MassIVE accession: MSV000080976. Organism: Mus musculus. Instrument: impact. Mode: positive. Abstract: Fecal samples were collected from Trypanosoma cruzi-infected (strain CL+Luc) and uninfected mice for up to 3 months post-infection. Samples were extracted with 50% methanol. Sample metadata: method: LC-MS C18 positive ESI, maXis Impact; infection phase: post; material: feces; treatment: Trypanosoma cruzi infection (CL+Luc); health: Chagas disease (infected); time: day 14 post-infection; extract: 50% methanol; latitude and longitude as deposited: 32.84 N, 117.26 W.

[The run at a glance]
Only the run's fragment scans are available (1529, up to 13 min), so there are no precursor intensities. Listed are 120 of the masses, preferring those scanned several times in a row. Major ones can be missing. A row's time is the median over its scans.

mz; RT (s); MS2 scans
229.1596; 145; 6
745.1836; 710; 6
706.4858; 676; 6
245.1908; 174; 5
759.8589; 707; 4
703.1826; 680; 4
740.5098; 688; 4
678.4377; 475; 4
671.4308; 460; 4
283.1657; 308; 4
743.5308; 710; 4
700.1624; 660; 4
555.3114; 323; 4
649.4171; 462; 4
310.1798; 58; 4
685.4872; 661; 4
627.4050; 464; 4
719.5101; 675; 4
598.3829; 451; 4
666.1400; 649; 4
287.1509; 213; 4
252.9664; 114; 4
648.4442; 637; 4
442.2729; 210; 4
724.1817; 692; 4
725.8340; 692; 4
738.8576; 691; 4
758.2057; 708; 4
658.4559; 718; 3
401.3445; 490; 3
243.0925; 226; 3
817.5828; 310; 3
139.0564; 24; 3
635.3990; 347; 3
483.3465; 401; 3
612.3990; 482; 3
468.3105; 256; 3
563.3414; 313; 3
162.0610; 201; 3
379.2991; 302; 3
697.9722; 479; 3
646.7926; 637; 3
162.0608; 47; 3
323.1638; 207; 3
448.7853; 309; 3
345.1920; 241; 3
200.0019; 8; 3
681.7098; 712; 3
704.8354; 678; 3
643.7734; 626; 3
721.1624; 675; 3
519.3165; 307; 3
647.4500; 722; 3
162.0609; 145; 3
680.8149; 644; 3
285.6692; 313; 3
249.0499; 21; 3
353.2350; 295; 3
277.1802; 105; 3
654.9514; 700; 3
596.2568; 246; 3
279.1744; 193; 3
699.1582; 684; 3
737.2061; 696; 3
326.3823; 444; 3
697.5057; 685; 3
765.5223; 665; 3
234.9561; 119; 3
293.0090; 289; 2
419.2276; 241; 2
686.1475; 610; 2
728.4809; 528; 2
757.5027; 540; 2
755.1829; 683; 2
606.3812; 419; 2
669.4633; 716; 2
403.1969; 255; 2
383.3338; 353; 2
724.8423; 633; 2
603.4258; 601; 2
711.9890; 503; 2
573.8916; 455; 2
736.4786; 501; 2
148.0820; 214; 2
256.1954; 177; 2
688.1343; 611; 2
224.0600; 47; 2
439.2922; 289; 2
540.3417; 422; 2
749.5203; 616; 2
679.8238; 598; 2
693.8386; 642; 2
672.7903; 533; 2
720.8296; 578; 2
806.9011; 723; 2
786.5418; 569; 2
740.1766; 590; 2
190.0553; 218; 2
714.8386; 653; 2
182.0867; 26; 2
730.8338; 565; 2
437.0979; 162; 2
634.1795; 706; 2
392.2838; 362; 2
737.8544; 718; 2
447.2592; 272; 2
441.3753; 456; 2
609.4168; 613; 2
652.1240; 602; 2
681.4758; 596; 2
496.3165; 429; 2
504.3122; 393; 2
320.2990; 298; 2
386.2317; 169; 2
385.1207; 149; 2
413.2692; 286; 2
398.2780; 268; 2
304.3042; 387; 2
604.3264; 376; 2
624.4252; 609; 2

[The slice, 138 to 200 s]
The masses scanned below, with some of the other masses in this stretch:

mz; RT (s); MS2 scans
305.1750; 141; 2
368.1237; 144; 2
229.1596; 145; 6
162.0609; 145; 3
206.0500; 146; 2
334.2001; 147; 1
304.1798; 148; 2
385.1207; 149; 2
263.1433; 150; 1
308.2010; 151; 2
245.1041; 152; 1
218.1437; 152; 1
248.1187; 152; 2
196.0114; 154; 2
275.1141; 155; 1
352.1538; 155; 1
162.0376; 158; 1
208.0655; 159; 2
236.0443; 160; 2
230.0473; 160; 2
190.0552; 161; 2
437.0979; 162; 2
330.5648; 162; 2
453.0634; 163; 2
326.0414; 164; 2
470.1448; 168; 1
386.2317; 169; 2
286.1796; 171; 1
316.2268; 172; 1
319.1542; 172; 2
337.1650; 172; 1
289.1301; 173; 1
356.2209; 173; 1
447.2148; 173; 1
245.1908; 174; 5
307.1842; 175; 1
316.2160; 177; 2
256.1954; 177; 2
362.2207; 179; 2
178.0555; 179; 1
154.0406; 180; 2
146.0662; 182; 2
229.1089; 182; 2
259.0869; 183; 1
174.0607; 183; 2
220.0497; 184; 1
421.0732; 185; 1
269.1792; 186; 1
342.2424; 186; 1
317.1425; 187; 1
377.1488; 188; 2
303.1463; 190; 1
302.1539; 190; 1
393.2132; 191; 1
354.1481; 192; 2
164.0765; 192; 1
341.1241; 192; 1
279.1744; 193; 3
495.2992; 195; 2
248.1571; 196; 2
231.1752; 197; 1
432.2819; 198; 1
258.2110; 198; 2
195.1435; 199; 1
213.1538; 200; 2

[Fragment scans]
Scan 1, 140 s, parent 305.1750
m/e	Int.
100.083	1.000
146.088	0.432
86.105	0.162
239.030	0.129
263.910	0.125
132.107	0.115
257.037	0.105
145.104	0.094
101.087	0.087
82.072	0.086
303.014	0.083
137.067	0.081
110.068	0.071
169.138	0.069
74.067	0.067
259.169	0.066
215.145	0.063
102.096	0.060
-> Ion formula probably C13H25N2O6+. This scan alone may not settle the call. Much of the strong signal is not assigned to this ion.

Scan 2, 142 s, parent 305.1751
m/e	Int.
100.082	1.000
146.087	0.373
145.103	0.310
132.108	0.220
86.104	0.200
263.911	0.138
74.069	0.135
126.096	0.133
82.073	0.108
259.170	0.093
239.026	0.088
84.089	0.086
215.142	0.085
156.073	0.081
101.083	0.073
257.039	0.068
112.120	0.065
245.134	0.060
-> Ion formula probably C13H25N2O6+. This scan alone may not settle the call. Much of the strong signal is not assigned to this ion.

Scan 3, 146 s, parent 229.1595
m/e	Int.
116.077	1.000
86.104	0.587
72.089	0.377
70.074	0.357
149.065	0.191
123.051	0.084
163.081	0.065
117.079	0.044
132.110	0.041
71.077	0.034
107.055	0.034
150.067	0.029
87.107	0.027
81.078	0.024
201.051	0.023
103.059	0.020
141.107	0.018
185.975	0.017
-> Ion formula probably C16H21O+. Possibly formed in the source. Much of the strong signal is not assigned to this ion.

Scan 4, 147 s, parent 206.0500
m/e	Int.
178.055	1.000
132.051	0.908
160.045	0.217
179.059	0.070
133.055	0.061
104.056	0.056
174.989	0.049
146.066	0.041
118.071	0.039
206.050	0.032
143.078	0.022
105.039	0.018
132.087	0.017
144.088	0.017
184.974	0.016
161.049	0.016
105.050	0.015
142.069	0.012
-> Losses from the precursor: CO to 178.055, CH2O2 to 160.045, C2H2O3 to 132.051. Formula: undetermined. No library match.

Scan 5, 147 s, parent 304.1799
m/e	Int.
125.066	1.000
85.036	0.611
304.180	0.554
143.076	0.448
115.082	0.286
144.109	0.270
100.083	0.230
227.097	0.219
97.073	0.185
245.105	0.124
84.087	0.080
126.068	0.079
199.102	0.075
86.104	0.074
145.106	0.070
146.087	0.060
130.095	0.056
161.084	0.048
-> The ion is C14H26NO6+. Much of the strong signal is not assigned to this ion.

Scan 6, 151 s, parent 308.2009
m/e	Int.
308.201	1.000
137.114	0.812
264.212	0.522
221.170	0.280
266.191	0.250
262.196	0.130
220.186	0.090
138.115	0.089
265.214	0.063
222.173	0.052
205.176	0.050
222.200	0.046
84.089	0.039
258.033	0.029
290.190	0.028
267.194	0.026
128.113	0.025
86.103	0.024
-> Ion formula probably C16H26N3O3+. This scan alone may not settle the call.

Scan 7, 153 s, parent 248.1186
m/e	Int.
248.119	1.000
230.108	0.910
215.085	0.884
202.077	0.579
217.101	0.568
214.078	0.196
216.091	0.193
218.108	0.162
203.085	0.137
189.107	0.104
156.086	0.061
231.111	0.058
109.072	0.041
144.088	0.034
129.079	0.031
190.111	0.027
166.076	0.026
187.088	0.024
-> Losses from the precursor: H2O to 230.108, CH2O to 218.108, C2H6O to 202.077. Formula: undetermined. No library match.

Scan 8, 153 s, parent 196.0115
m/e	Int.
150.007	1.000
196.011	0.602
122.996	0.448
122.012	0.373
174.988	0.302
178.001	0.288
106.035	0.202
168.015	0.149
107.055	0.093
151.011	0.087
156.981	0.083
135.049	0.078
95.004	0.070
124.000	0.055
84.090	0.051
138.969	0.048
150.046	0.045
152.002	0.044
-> Losses from the precursor: H2O to 178.001, CO to 168.015, C2H2O3 to 122.012. Candidate ion formulas, none certain: C3H7N3O5P+ 0.23. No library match.

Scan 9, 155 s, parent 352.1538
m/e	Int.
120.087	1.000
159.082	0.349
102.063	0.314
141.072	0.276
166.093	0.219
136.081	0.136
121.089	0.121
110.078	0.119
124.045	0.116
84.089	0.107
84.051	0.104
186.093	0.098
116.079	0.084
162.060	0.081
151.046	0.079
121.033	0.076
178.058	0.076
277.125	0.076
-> Ion C16H22N3O6+, likely [M+H]+ of C16H21N3O6; structure open.

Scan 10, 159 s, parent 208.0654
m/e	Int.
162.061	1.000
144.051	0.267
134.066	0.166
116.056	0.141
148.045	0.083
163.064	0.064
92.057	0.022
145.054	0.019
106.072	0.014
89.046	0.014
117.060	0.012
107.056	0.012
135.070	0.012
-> Losses from the precursor: CH2O2 to 162.061, CH2O2 + H2O to 144.051. Formula: undetermined. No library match.

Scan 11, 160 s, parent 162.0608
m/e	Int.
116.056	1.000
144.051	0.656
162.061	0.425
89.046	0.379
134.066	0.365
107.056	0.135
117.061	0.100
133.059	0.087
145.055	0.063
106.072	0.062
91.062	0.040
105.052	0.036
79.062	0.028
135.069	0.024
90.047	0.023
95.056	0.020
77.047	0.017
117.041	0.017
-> Ion formula probably C6H12NO2S+. This scan alone may not settle the call.

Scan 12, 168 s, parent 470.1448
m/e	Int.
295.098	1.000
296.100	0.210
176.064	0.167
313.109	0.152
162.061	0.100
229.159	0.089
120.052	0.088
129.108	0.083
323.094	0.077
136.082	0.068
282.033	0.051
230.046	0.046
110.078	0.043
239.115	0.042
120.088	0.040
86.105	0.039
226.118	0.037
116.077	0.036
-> Ion formula probably C20H20N7O7+. Class: Carboxylic acids and derivatives.
Ranked candidates for C20H19N7O7 [M+H]+: N=c1nc(O)c2nc(CN(C=O)c3ccc(C(=O)NC(CCC(=O)O)C(=O)O)cc3)cnc2[nH]1 40%; not listed 60%

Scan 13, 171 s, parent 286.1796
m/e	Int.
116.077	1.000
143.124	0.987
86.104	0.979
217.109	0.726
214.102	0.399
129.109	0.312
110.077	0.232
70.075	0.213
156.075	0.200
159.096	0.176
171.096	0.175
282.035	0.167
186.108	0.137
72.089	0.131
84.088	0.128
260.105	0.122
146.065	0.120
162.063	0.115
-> Ion formula probably C13H24N3O4+. This scan alone may not settle the call. Much of the strong signal is not assigned to this ion.

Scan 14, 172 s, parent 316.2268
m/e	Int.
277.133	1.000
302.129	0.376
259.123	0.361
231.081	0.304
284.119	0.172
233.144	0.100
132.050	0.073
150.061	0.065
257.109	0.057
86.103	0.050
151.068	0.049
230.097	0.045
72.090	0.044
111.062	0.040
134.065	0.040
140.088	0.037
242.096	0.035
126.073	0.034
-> Ion formula probably C15H30N3O4+. This scan alone may not settle the call. Much of the strong signal is not assigned to this ion.

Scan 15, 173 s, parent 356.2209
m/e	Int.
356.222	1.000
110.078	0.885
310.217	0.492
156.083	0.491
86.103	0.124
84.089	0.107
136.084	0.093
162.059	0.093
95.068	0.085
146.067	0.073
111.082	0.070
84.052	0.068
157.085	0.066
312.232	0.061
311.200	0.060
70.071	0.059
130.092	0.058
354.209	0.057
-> The ion is C17H30N3O5+. This scan alone may not settle the call. Much of the strong signal is not assigned to this ion.

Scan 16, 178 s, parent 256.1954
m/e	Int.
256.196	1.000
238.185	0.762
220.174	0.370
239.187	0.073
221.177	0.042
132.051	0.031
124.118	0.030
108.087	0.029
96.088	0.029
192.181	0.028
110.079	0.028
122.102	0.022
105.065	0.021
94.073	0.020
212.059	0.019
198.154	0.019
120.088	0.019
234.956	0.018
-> Losses from the precursor: H2O to 238.185, 2 H2O to 220.174. Formula: undetermined. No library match.

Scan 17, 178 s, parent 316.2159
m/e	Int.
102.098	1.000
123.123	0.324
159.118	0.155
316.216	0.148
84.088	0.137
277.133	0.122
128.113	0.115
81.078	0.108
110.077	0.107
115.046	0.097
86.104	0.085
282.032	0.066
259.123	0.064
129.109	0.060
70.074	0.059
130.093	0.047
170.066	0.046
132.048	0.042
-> Ion formula probably C16H30NO5+. This scan alone may not settle the call. Much of the strong signal is not assigned to this ion.

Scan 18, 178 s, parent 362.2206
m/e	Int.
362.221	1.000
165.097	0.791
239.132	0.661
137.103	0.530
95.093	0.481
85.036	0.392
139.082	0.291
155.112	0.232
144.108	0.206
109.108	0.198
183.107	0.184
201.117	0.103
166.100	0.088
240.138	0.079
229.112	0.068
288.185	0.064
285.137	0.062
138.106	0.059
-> Ion formula probably C17H32NO7+.

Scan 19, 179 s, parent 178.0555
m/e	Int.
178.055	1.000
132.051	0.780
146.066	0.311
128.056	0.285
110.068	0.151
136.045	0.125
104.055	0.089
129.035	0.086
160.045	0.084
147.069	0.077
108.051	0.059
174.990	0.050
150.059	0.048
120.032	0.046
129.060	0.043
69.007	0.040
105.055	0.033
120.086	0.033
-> Ion formula probably C6H12NO3S+. This scan alone may not settle the call.

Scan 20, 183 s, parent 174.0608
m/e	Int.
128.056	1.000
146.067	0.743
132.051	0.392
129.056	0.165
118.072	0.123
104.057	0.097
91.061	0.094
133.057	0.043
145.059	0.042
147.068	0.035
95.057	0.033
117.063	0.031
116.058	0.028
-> Ion formula probably C7H12NO2S+. This ion alone may not settle the call.

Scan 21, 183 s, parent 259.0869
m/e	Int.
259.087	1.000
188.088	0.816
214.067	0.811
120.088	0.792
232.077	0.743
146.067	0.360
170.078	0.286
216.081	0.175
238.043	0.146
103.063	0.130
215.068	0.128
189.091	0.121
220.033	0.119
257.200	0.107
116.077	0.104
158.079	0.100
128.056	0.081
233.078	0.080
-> Losses from the precursor: HCN to 232.077, HNCO to 216.081, CH3NO to 214.067. Formula: undetermined. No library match.

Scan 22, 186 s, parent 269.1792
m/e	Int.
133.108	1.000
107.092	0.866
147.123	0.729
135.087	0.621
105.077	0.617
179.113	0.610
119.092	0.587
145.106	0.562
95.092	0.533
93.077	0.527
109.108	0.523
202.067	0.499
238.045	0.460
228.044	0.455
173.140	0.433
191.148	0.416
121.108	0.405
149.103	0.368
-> Formula: undetermined. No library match.

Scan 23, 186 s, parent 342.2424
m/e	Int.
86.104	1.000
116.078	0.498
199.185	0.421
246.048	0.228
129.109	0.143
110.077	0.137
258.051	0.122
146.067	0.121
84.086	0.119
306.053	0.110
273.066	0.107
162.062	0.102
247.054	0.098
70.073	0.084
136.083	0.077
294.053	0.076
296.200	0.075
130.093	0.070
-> Ion formula probably C17H32N3O4+. Much of the strong signal is not assigned to this ion.

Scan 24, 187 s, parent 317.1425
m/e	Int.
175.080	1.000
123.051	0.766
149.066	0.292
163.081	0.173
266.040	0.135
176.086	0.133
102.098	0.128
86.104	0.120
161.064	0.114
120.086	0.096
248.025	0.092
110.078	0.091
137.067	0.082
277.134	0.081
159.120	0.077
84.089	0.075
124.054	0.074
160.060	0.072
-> Ion formula probably C18H21O5+. This scan alone may not settle the call. Much of the strong signal is not assigned to this ion.

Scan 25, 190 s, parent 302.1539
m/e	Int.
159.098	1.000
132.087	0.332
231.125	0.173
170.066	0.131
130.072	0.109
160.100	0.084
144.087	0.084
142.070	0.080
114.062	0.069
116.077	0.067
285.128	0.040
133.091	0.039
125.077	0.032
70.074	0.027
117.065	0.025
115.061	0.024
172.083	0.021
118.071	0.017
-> Ion formula probably C16H20N3O3+. This scan alone may not settle the call. Much of the strong signal is not assigned to this ion.

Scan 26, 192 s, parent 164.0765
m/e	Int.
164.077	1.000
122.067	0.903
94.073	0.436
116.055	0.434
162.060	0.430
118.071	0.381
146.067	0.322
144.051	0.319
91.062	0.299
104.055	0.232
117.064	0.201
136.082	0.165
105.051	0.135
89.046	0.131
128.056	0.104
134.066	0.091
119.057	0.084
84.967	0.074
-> Losses from the precursor: H2O to 146.067, C2H2O to 122.067, CH2O2 to 118.071, C2H4O2 to 104.055. Formula: undetermined. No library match.

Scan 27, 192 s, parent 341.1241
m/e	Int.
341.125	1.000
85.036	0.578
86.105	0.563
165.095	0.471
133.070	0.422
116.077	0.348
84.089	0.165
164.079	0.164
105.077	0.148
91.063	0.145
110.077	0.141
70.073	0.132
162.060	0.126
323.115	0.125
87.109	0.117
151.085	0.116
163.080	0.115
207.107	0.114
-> Losses from the precursor: H2O to 323.115. Formula: undetermined. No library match.

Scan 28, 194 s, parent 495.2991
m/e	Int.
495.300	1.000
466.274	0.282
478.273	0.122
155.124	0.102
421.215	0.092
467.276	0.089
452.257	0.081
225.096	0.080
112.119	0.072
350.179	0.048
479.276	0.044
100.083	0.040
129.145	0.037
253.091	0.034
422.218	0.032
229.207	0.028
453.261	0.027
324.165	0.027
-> Ion C28H39N4O4+, likely [M+H]+ of C28H38N4O4; structure open. Class: Macrolactams.
Assigned peaks: 495.300 = C28H39N4O4+ (precursor); 478.273 = C28H36N3O4+ loss of NH3; 466.274 = C27H36N3O4+ loss of CH3N; 452.257 = C26H34N3O4+ loss of C2H5N; 421.215 = C25H29N2O4+ loss of C3H10N2; 350.179 = C22H24NO3+
Ranked candidates for C28H38N4O4 [M+H]+: O=C1CC2NCCCNCCCCN(CCCN1)C(=O)CCc1ccc(O)c(c1)Oc1ccc2cc1 (in silico) 17%; not listed 83%

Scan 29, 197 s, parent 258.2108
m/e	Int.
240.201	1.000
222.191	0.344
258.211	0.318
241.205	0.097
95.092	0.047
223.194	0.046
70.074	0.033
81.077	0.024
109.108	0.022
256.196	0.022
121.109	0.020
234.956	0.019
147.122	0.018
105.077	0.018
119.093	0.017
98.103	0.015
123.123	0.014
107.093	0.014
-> Losses from the precursor: H2O to 240.201, 2 H2O to 222.191. Formula: undetermined. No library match.

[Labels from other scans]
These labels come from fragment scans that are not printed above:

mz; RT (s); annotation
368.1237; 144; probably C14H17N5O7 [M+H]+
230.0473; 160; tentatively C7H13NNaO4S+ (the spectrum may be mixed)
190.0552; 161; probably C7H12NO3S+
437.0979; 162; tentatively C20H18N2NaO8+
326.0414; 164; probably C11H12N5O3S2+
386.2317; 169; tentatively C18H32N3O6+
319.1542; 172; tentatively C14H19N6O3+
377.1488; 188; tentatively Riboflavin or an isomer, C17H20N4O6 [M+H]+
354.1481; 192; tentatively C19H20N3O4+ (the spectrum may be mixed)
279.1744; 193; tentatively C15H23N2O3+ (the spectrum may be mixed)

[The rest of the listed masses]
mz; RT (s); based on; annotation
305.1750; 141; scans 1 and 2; tentatively C13H25N2O6+ (the spectrum may be mixed)
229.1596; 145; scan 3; tentatively C16H21O+ (the spectrum may be mixed)
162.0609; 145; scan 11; tentatively C6H12NO2S+
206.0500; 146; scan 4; unassigned
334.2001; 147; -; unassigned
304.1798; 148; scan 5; probably C14H26NO6+ (the spectrum may be mixed)
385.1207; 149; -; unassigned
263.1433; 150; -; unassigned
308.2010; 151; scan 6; tentatively C16H26N3O3+
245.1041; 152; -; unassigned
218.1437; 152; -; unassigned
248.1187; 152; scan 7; unassigned
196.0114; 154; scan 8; unassigned
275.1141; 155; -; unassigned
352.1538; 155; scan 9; probably C16H21N3O6 [M+H]+
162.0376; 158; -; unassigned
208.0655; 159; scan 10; unassigned
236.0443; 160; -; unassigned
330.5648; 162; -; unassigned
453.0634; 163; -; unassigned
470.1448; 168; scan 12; tentatively C20H20N7O7+
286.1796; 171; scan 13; tentatively C13H24N3O4+ (the spectrum may be mixed)
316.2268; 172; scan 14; tentatively C15H30N3O4+ (the spectrum may be mixed)
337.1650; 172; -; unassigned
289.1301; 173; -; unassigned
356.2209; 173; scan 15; probably C17H30N3O5+ (the spectrum may be mixed)
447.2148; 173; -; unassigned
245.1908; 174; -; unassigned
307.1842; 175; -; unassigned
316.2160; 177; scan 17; tentatively C16H30NO5+ (the spectrum may be mixed)
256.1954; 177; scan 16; unassigned
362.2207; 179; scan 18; tentatively C17H32NO7+
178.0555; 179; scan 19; tentatively C6H12NO3S+
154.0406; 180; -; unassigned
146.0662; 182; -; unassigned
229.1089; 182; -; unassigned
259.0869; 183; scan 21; unassigned
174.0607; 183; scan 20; tentatively C7H12NO2S+
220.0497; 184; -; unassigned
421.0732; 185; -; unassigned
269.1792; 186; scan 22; unassigned
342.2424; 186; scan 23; tentatively C17H32N3O4+ (the spectrum may be mixed)
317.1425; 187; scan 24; tentatively C18H21O5+ (the spectrum may be mixed)
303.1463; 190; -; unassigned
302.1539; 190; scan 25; tentatively C16H20N3O3+ (the spectrum may be mixed)
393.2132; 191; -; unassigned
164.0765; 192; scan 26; unassigned
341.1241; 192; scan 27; unassigned
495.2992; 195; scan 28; probably C28H38N4O4 [M+H]+
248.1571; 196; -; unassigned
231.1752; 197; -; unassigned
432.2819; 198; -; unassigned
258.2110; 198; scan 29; unassigned
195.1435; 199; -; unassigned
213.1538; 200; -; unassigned